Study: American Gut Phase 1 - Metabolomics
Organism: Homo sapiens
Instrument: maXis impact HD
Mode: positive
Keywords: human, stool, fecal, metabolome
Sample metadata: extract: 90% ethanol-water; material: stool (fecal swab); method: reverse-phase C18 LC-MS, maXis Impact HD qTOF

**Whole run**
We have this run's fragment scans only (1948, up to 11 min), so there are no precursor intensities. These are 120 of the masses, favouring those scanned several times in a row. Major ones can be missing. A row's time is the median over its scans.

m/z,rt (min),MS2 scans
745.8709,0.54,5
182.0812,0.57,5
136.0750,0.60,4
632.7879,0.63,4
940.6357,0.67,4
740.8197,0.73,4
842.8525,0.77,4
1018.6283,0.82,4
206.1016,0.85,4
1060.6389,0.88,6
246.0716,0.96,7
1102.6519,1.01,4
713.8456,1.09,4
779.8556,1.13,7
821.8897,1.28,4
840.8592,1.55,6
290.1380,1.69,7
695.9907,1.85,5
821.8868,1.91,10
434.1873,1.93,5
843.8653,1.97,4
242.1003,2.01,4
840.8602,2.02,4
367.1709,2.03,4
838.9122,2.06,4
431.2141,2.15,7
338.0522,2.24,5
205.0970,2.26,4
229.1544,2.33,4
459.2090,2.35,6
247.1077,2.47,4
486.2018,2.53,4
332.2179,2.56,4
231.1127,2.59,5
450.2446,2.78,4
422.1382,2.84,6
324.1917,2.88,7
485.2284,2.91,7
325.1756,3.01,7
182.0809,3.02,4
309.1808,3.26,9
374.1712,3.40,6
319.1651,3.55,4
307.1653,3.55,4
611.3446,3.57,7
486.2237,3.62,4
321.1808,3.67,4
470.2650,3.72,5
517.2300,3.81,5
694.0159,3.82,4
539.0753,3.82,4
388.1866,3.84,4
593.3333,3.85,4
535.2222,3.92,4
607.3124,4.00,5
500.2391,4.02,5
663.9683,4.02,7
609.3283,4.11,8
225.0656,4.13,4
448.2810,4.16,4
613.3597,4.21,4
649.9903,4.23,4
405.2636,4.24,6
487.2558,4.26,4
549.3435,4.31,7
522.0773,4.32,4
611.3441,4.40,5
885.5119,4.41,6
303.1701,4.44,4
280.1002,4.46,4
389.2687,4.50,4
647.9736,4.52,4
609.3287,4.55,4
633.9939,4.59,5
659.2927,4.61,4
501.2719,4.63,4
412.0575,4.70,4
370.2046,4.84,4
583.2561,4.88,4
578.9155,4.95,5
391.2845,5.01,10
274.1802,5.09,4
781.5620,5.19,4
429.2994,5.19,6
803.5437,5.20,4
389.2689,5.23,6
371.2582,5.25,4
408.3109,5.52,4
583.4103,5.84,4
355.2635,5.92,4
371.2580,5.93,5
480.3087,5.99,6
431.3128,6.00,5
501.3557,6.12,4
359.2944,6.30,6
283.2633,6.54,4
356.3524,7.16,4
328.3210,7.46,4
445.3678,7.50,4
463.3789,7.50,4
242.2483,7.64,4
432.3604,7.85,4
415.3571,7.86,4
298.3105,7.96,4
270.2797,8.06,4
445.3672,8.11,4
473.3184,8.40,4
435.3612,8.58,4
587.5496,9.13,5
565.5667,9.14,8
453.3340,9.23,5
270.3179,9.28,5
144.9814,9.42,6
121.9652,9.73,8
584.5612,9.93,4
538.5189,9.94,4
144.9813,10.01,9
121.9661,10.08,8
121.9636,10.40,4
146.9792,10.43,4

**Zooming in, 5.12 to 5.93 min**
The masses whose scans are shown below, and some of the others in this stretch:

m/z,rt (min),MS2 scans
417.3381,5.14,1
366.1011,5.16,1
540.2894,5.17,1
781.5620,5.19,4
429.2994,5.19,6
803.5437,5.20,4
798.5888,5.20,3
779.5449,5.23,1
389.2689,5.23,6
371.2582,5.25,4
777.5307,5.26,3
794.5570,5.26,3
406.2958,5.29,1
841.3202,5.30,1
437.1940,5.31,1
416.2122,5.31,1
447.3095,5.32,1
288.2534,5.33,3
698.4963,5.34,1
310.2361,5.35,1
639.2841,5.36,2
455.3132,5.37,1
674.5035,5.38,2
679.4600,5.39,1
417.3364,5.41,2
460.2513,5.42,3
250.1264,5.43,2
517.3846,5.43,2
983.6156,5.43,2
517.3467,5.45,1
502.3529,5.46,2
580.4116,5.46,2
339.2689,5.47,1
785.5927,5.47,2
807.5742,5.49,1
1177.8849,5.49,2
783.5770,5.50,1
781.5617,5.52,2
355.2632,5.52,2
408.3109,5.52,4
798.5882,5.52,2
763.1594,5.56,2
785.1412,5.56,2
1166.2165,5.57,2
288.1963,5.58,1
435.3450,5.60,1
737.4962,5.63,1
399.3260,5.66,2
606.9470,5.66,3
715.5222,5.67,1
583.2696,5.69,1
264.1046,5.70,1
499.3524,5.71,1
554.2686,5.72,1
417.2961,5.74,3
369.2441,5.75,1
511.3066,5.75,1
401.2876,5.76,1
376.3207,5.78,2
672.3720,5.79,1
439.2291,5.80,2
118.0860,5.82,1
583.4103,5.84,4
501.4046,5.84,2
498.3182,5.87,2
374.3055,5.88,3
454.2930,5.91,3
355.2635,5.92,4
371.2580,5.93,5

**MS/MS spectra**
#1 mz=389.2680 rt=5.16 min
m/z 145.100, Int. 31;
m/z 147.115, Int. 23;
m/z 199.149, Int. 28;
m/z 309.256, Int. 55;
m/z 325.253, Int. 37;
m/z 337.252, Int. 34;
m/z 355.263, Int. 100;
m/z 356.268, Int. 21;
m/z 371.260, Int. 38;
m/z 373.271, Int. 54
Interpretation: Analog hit: 12-Ketolithocholic acid | CC(CCC(=O)O)C1CCC2C3CCC4CC(O)CCC4(C)C3CC(=O)C12C | [M+H]+ | delta -2.0157 | -H2. Likely C24H36O4, observed as [M+H]+. The link is tentative.
Peaks:
  145.100: C11H13+
  309.256: C23H33+ (CH4O4 lost)
  325.253: C23H33O+ (CH2O2 + H2O lost)

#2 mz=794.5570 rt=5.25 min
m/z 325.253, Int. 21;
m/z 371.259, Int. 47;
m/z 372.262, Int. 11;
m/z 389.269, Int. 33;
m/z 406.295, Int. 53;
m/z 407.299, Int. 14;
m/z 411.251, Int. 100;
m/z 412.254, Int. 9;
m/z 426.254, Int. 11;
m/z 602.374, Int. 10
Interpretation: Appears at about the same time as scan 1, and together they fit one molecule, C24H36O4, as [M+H]+ there and [2M+NH4]+ here. That would make the ion C48H76NO8+.
Peaks:
  325.253: C23H33O+
  371.259: C24H35O3+
  389.269: C24H37O4+
  406.295: C24H40NO4+
  411.251: C26H35O4+
  426.254: C30H34O2+•

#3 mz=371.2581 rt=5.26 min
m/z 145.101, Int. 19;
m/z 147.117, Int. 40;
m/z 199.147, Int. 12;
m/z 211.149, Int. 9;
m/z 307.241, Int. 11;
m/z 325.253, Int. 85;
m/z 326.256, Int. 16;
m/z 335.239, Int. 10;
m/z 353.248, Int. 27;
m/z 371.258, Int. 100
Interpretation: Comes out with scan 1, and together they fit one molecule, C24H36O4, as [M+H]+ there and [M+H-H2O]+ here. That would make the ion C24H35O3+.
Peaks:
  145.101: C11H13+
  147.117: C11H15+
  199.147: C15H19+
  307.241: C23H31+ (CH2O2 + H2O lost)
  325.253: C23H33O+ (CH2O2 lost)
  353.248: C24H33O2+ (H2O lost)
  371.258: C24H35O3+ precursor

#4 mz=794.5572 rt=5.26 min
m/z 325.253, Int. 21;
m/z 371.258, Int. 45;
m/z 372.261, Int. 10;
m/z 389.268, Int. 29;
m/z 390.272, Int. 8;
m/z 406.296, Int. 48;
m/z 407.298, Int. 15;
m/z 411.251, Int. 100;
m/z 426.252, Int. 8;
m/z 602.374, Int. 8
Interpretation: Elutes with scan 1, and the two masses fit one molecule, C24H36O4, as [M+H]+ there and [2M+NH4]+ here. So this ion is probably C48H76NO8+.
Peaks:
  325.253: C23H33O+
  371.258: C24H35O3+
  389.268: C24H37O4+
  406.296: C24H40NO4+
  411.251: C26H35O4+

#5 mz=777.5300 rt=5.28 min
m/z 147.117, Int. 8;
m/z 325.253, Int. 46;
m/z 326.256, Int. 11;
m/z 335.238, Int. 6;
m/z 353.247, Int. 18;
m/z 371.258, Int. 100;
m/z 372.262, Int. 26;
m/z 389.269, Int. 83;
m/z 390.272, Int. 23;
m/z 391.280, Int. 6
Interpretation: Comes out with scan 1, and together they fit one molecule, C24H36O4, as [M+H]+ there and [2M+H]+ here. The ion is then C48H73O8+.
Peaks:
  147.117: C11H15+
  325.253: C23H33O+
  353.247: C24H33O2+
  371.258: C24H35O3+
  389.269: C24H37O4+

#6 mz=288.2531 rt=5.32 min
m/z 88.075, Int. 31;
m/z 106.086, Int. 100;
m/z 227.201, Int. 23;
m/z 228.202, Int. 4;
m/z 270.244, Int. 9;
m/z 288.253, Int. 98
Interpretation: [M+H]+ of C16H33NO3: Lauryl diethanolamide, CCCCCCCCCCCC(=O)N(CCO)CCO, or an isomer much like it. (p = 0.98).
Peaks:
  88.075: C4H10NO+
  106.086: C4H12NO2+
  227.201: C14H27O2+ (C2H7NO lost)
  288.253: C16H34NO3+ precursor
Candidates for C16H33NO3 [M+H]+, with the chance of each:
  Lauryl diethanolamide, CCCCCCCCCCCC(=O)N(CCO)CCO, p=0.16
  something else, p=0.84

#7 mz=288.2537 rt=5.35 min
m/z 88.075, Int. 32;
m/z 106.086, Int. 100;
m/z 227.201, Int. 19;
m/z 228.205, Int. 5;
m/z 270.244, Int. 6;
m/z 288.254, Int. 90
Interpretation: [M+H]+ of C16H33NO3; probably Lauryl diethanolamide, CCCCCCCCCCCC(=O)N(CCO)CCO or a near isomer. A better scan would help confirm this. (p = 0.82).
Peaks:
  88.075: C4H10NO+
  106.086: C4H12NO2+
  288.254: C16H34NO3+ precursor
Candidates for C16H33NO3 [M+H]+, with the chance of each:
  Lauryl diethanolamide, CCCCCCCCCCCC(=O)N(CCO)CCO, p=0.35
  something else, p=0.65

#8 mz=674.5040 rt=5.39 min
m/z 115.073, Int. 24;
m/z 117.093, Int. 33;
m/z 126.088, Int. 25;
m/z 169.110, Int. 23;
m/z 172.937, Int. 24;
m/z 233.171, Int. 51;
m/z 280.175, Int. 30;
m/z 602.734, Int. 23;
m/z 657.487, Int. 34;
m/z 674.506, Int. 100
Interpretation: Best ion formula, uncertain: C33H72NO12+. A better scan would help confirm this. Much of the strong signal is not assigned to this ion.

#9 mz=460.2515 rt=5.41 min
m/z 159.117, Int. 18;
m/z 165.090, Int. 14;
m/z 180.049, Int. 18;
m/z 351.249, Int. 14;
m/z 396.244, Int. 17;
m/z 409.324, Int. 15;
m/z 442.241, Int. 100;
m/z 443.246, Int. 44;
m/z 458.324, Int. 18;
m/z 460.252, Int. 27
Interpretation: Precursor loses H2O to 442.241.

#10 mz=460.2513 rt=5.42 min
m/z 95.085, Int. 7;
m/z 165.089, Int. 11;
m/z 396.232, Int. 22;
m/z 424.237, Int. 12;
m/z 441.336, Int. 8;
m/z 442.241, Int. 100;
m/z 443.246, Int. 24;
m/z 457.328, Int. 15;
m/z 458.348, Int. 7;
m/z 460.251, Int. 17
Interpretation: Best ion formula, uncertain: C26H38NO4S+. (p = 0.59).
Peaks:
  95.085: C7H11+
  396.232: C22H36O4S+•
  442.241: C26H36NO3S+ (H2O lost)
  460.251: C26H38NO4S+ precursor

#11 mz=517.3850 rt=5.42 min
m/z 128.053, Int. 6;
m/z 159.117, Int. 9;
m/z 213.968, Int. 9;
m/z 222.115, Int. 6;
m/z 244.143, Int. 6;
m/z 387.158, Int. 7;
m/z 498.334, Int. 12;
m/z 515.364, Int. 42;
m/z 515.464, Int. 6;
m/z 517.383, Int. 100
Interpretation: Fragments with one fitting formula: 159.117 C12H15+.

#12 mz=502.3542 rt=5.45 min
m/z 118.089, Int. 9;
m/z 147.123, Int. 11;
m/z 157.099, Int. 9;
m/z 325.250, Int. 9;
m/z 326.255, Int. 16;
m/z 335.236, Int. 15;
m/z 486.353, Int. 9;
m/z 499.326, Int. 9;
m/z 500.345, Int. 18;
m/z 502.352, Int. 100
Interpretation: Best ion formula, uncertain: C30H48NO5+. A better scan would help confirm this.

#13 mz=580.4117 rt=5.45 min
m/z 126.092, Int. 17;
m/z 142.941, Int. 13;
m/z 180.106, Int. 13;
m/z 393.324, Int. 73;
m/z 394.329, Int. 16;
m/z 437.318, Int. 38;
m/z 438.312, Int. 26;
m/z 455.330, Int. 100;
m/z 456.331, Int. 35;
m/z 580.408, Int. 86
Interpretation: Unknown.

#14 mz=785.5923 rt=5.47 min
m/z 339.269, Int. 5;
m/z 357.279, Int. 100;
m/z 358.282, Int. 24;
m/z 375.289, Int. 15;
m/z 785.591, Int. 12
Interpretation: Ion formula C48H81O8+; adduct and structure open. (p = 1.00).
Peaks:
  339.269: C24H35O+
  357.279: C24H37O2+
  375.289: C24H39O3+
  785.591: C48H81O8+ precursor

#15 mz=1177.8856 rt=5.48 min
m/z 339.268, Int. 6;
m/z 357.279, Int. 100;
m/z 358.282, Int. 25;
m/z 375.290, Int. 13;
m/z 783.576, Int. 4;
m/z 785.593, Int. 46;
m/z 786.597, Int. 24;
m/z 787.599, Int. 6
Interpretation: Best ion formula, uncertain: C71H122N2O9P+. A better scan would help confirm this. (p = 0.77).
Peaks:
  339.268: C24H35O+
  357.279: C24H37O2+
  786.597: C44H85NO8P+

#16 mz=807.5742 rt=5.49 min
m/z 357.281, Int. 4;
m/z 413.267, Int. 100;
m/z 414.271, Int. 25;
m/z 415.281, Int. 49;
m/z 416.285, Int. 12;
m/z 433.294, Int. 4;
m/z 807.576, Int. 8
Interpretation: Ion formula C48H80NaO8+; adduct and structure open. (p = 0.96).
Peaks:
  415.281: C24H40NaO4+
  433.294: C26H41O5+
  807.576: C48H80NaO8+ precursor
Candidates for C24H40O4 [2M+Na]+, with the chance of each:
  ChenoDeoxyCholic acid, CC(CCC(=O)O)C1CCC2C3C(O)CC4CC(O)CCC4(C)C3CCC12C, p=0.12
  Hyodeoxycholic acid, CC(CCC(=O)O)C1CCC2C3CC(O)C4CC(O)CCC4(C)C3CCC12C, p=0.09
  CC(CCC(=O)O)C1CCC2C3CCC4CC(O)CCC4(C)C3C(O)CC12C, p=0.07
  Isodeoxycholic acid, CC(CCC(=O)O)C1CCC2C3C(O)CC4CCCCC4(C)C3CC(O)C12C, p=0.03
  something else, p=0.69

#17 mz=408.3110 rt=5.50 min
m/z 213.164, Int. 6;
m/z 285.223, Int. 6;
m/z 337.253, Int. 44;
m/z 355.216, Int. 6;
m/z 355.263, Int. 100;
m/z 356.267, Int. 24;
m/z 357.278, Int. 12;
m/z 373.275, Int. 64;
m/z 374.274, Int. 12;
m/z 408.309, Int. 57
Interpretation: Tentatively 3a,7k-chenodeoxy-cholic-acid, CC(CCC(=O)O)C1CCC2C3C(=O)CC4CC(O)CCC4(C)C3CCC12C (C24H38O4, [M+NH4]+). A better scan would help confirm this. (p = 0.54).
Peaks:
  213.164: C16H21+
  337.253: C24H33O+
  355.263: C24H35O2+ (2 H2O + NH3 lost)
  408.309: C24H42NO4+ precursor
Candidates for C24H38O4 [M+NH4]+, with the chance of each:
  3a,7k-chenodeoxy-cholic-acid, CC(CCC(=O)O)C1CCC2C3C(=O)CC4CC(O)CCC4(C)C3CCC12C, p=0.54
  7alpha-hydroxy-3-oxo-5beta-cholan-24-oate, CC(CCC(=O)O)C1CCC2C3C(O)CC4CC(=O)CCC4(C)C3CCC12C, p=0.11
  Apocholic acid, CC(CCC(=O)O)C1CCC2=C3CCC4CC(O)CCC4(C)C3CC(O)C21C, p=0.03
  something else, p=0.32

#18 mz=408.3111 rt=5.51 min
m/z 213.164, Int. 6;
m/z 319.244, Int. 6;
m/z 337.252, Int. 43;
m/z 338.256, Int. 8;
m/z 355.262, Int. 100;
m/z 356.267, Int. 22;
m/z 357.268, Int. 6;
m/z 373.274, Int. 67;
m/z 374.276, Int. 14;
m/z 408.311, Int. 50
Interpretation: Ion formula C24H42NO4+; adduct and structure open. A better scan would help confirm this. (p = 0.97).
Peaks:
  213.164: C16H21+
  337.252: C24H33O+
  355.262: C24H35O2+ (2 H2O + NH3 lost)
  373.274: C24H37O3+ (H2O + NH3 lost)
  408.311: C24H42NO4+ precursor
Candidates for C24H38O4 [M+NH4]+, with the chance of each:
  3a,7k-chenodeoxy-cholic-acid, CC(CCC(=O)O)C1CCC2C3C(=O)CC4CC(O)CCC4(C)C3CCC12C, p=0.24
  7alpha-hydroxy-3-oxo-5beta-cholan-24-oate, CC(CCC(=O)O)C1CCC2C3C(O)CC4CC(=O)CCC4(C)C3CCC12C, p=0.19
  12alpha-hydroxy-3-oxo-5beta-cholan-24-oate, CC(CCC(=O)O)C1CCC2C3CCC4CC(=O)CCC4(C)C3CC(O)C12C, p=0.06
  CC(CCC(=O)O)C1CCC2C3CC(=O)C4CC(O)CCC4(C)C3CCC12C, p=0.05
  12-Ketolithocholic acid, CC(CCC(=O)O)C1CCC2C3CCC4CC(O)CCC4(C)C3CC(=O)C12C, p=0.03
  something else, p=0.43

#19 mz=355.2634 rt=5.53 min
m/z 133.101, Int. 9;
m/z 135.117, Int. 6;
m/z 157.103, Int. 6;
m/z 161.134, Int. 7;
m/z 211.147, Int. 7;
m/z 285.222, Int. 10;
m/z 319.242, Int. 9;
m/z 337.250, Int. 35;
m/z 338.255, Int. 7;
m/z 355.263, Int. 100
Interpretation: Appears at about the same time as scan 17, and together they fit one molecule, C24H38O4, as [M+NH4]+ there and [M+H-2H2O]+ here. So this ion is probably C24H35O2+.

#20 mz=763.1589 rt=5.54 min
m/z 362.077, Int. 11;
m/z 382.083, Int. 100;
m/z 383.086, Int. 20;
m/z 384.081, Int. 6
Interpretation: [2M+H]+ of C17H14F3N3O2S; probably celecoxib, Cc1ccc(-c2cc(C(F)(F)F)nn2-c2ccc(S(N)(=O)=O)cc2)cc1 or a near isomer. This ion alone may not settle the call. (p = 0.75)

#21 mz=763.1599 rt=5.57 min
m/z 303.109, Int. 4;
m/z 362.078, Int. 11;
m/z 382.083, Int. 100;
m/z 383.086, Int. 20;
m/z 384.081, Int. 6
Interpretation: [2M+H]+ of C17H14F3N3O2S; a weak lead is celecoxib, Cc1ccc(-c2cc(C(F)(F)F)nn2-c2ccc(S(N)(=O)=O)cc2)cc1 or something close to it. This ion alone may not settle the call. (p = 0.66)

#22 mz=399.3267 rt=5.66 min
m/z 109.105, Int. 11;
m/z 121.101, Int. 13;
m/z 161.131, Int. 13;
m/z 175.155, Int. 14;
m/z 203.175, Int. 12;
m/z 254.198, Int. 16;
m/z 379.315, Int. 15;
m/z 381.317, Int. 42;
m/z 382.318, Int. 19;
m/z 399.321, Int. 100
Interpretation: Fragments with one fitting formula: 121.101 C9H13+.

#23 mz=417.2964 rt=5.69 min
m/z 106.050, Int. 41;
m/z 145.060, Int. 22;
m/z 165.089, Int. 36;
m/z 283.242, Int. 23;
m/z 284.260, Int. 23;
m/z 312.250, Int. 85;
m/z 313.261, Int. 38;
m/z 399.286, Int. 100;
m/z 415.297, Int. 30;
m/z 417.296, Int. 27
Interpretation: Best ion formula, uncertain: C21H41N2O6+. A better scan would help confirm this.

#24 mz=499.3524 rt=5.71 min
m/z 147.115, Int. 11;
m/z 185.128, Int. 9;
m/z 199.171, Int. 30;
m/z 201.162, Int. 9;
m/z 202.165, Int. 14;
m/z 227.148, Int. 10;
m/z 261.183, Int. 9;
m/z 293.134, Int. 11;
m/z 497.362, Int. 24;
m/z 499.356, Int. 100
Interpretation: Unknown.

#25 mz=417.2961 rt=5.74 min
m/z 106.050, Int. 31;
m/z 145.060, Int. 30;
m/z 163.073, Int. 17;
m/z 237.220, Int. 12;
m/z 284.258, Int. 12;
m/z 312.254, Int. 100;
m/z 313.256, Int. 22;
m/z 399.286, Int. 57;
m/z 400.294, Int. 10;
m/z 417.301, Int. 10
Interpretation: Likely formula C21H40N2O6 ([M+H]+, ion C21H41N2O6+). (p = 0.96). Likely class: Carboxylic acids and derivatives.
Peaks:
  106.050: C3H8NO3+
  145.060: C5H9N2O3+
  237.220: C16H29O+
  284.258: C17H34NO2+
  312.254: C18H34NO3+
Candidates for C21H40N2O6 [M+H]+, with the chance of each:
  CCCCCCCCCCCCCC(O)CC(=O)NCC(=O)NC(CO)C(=O)O (in silico), p=0.20
  CC(C)CCCCCCCCCCC(O)CC(=O)NCC(=O)NC(CO)C(=O)O (in silico), p=0.04
  something else, p=0.76

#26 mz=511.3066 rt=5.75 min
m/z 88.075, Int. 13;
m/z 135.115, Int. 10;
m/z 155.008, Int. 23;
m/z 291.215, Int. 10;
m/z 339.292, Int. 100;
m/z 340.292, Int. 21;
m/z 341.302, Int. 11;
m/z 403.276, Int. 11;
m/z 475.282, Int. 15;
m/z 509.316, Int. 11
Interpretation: Best ion formula, uncertain: C28H47O6S+. A better scan would help confirm this.

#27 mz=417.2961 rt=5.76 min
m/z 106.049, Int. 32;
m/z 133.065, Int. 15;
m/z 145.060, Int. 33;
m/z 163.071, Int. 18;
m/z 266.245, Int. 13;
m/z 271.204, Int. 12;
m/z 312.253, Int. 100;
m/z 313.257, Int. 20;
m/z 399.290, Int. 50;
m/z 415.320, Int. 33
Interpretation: Likely formula C21H40N2O6 ([M+H]+, ion C21H41N2O6+). A better scan would help confirm this. (p = 0.85).
Peaks:
  106.049: C3H8NO3+
  133.065: C9H9O+
  145.060: C5H9N2O3+
  163.071: C5H11N2O4+
  271.204: C19H27O+
  312.253: C18H34NO3+
Candidates for C21H40N2O6 [M+H]+, with the chance of each:
  CCCCCCCCCCCCCC(O)CC(=O)NCC(=O)NC(CO)C(=O)O (in silico), p=0.13
  CC(C)CCCCCCCCCCC(O)CC(=O)NCC(=O)NC(CO)C(=O)O (in silico), p=0.03
  something else, p=0.84

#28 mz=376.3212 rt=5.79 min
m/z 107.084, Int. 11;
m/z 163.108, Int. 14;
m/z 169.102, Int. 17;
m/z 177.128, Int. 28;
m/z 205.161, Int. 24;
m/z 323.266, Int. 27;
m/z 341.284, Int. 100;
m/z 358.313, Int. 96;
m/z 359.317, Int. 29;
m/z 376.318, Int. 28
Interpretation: Ion formula C24H42NO2+; adduct and structure open.

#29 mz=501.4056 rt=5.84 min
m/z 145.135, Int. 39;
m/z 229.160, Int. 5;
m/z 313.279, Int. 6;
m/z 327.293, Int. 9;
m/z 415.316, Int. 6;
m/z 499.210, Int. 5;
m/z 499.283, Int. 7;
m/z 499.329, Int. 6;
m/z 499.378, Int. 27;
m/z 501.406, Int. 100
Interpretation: Best ion formula, uncertain: C31H53N2O3+. A better scan would help confirm this.

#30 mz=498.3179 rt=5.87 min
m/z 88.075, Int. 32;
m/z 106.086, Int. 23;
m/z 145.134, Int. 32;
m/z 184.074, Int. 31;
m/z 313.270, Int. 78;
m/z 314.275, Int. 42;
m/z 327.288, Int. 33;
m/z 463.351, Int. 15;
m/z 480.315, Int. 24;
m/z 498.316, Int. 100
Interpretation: Fragments with one fitting formula: 145.134 C7H17N2O+, 106.086 C4H12NO2+, 88.075 C4H10NO+.

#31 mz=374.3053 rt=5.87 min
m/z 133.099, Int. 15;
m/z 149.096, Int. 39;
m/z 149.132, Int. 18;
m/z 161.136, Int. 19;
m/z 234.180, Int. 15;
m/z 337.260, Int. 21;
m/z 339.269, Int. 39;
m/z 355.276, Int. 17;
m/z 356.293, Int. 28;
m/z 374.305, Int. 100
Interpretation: Best ion formula, uncertain: C24H40NO2+.

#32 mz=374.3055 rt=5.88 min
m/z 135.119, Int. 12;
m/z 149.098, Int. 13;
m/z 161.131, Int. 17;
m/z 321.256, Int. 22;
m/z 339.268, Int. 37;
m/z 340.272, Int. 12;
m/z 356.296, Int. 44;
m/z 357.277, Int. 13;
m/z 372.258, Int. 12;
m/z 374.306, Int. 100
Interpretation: Ion formula C24H40NO2+; adduct and structure open.

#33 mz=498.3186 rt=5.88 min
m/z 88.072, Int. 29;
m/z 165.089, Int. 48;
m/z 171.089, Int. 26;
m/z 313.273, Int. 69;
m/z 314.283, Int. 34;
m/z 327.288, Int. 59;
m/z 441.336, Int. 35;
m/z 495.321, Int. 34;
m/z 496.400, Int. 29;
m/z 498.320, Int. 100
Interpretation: No annotation.

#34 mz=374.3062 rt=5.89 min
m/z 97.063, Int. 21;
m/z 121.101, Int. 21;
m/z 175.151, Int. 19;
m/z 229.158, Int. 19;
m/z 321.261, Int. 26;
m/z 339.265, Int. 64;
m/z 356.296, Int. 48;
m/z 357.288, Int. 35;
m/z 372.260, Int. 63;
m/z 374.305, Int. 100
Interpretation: Ion formula C24H40NO2+; adduct and structure open. A better scan would help confirm this.

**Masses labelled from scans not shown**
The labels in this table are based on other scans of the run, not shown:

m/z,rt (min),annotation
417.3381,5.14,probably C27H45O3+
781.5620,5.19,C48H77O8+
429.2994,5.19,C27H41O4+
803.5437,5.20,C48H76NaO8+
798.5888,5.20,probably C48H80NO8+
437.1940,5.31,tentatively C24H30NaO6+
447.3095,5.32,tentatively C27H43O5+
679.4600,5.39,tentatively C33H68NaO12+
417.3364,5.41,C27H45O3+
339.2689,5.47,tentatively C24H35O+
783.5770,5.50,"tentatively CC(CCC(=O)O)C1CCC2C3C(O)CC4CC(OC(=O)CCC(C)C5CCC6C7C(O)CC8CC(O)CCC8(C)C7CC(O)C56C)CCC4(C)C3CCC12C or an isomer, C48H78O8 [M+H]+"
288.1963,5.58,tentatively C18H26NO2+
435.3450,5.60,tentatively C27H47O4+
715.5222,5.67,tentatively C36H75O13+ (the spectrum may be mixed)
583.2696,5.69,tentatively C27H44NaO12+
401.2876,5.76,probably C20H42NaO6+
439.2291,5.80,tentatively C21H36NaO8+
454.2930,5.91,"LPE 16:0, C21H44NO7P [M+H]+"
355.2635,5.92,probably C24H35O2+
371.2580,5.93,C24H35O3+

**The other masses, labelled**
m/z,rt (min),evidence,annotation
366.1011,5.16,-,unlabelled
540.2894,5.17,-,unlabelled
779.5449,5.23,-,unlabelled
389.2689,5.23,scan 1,probably C24H36O4 [M+H]+
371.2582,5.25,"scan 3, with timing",probably [M+H-H2O]+ of the molecule that gives 389.2689 (C24H36O4)
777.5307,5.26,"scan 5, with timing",probably [2M+H]+ of the molecule that gives 389.2689 (C24H36O4)
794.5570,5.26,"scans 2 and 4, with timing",probably [2M+NH4]+ of the molecule that gives 389.2689 (C24H36O4)
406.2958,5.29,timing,probably [M+NH4]+ of the molecule that gives 389.2689 (C24H36O4)
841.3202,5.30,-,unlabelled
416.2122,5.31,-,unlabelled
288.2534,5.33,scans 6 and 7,"Lauryl diethanolamide or an isomer, C16H33NO3 [M+H]+, usually a lab contaminant"
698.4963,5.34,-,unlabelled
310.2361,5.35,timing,"probably [M+Na]+ of the molecule that gives 288.2534 (Lauryl diethanolamide or an isomer), usually a lab contaminant"
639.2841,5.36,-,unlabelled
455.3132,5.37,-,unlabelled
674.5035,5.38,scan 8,tentatively C33H72NO12+ (the spectrum may be mixed)
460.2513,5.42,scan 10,tentatively C26H38NO4S+
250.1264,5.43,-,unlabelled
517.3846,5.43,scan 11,unlabelled
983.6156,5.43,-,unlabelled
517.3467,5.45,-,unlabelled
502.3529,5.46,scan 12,tentatively C30H48NO5+
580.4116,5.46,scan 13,unlabelled
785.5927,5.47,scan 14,C48H81O8+
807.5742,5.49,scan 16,C48H80NaO8+
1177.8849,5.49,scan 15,tentatively C71H122N2O9P+
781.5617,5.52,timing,"probably [2M+H]+ of the molecule that gives 408.3109 (tentatively 3a,7k-chenodeoxy-cholic-acid)"
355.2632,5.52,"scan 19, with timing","probably [M+H-2H2O]+ of the molecule that gives 408.3109 (tentatively 3a,7k-chenodeoxy-cholic-acid)"
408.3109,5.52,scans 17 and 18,"tentatively 3a,7k-chenodeoxy-cholic-acid, C24H38O4 [M+NH4]+"
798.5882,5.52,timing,"probably [2M+NH4]+ of the molecule that gives 408.3109 (tentatively 3a,7k-chenodeoxy-cholic-acid)"
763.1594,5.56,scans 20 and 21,"likely celecoxib or an isomer, C17H14F3N3O2S [2M+H]+"
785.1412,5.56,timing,probably [2M+Na]+ of the molecule that gives 763.1594 (likely celecoxib or an isomer)
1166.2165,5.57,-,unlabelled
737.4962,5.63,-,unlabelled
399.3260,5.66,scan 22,unlabelled
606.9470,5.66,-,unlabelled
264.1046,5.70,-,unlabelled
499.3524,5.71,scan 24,unlabelled
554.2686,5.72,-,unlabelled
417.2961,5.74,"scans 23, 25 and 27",probably C21H40N2O6 [M+H]+
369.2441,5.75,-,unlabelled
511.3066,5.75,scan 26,tentatively C28H47O6S+
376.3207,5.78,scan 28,probably C24H42NO2+
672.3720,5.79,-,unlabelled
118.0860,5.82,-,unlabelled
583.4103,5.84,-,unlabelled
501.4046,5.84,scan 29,tentatively C31H53N2O3+
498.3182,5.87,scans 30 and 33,unlabelled
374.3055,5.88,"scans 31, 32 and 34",tentatively C24H40NO2+

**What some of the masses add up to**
- At 5.23 min, 5 masses probably come from one molecule, C24H36O4: 389.2689 [M+H]+, 406.2958 [M+NH4]+, 371.2582 [M+H-H2O]+, 777.5307 [2M+H]+ and 794.5570 [2M+NH4]+.
- At 5.33 min, 2 masses probably come from one molecule, Lauryl diethanolamide or an isomer (C16H33NO3), usually a lab contaminant: 288.2534 [M+H]+ and 310.2361 [M+Na]+.
- At 5.52 min, 4 masses probably come from one molecule, tentatively 3a,7k-chenodeoxy-cholic-acid (C24H38O4): 408.3109 [M+NH4]+, 355.2632 [M+H-2H2O]+, 781.5617 [2M+H]+ and 798.5882 [2M+NH4]+.
- At 5.56 min, 2 masses probably come from one molecule, likely celecoxib or an isomer (C17H14F3N3O2S): 763.1594 [2M+H]+ and 785.1412 [2M+Na]+.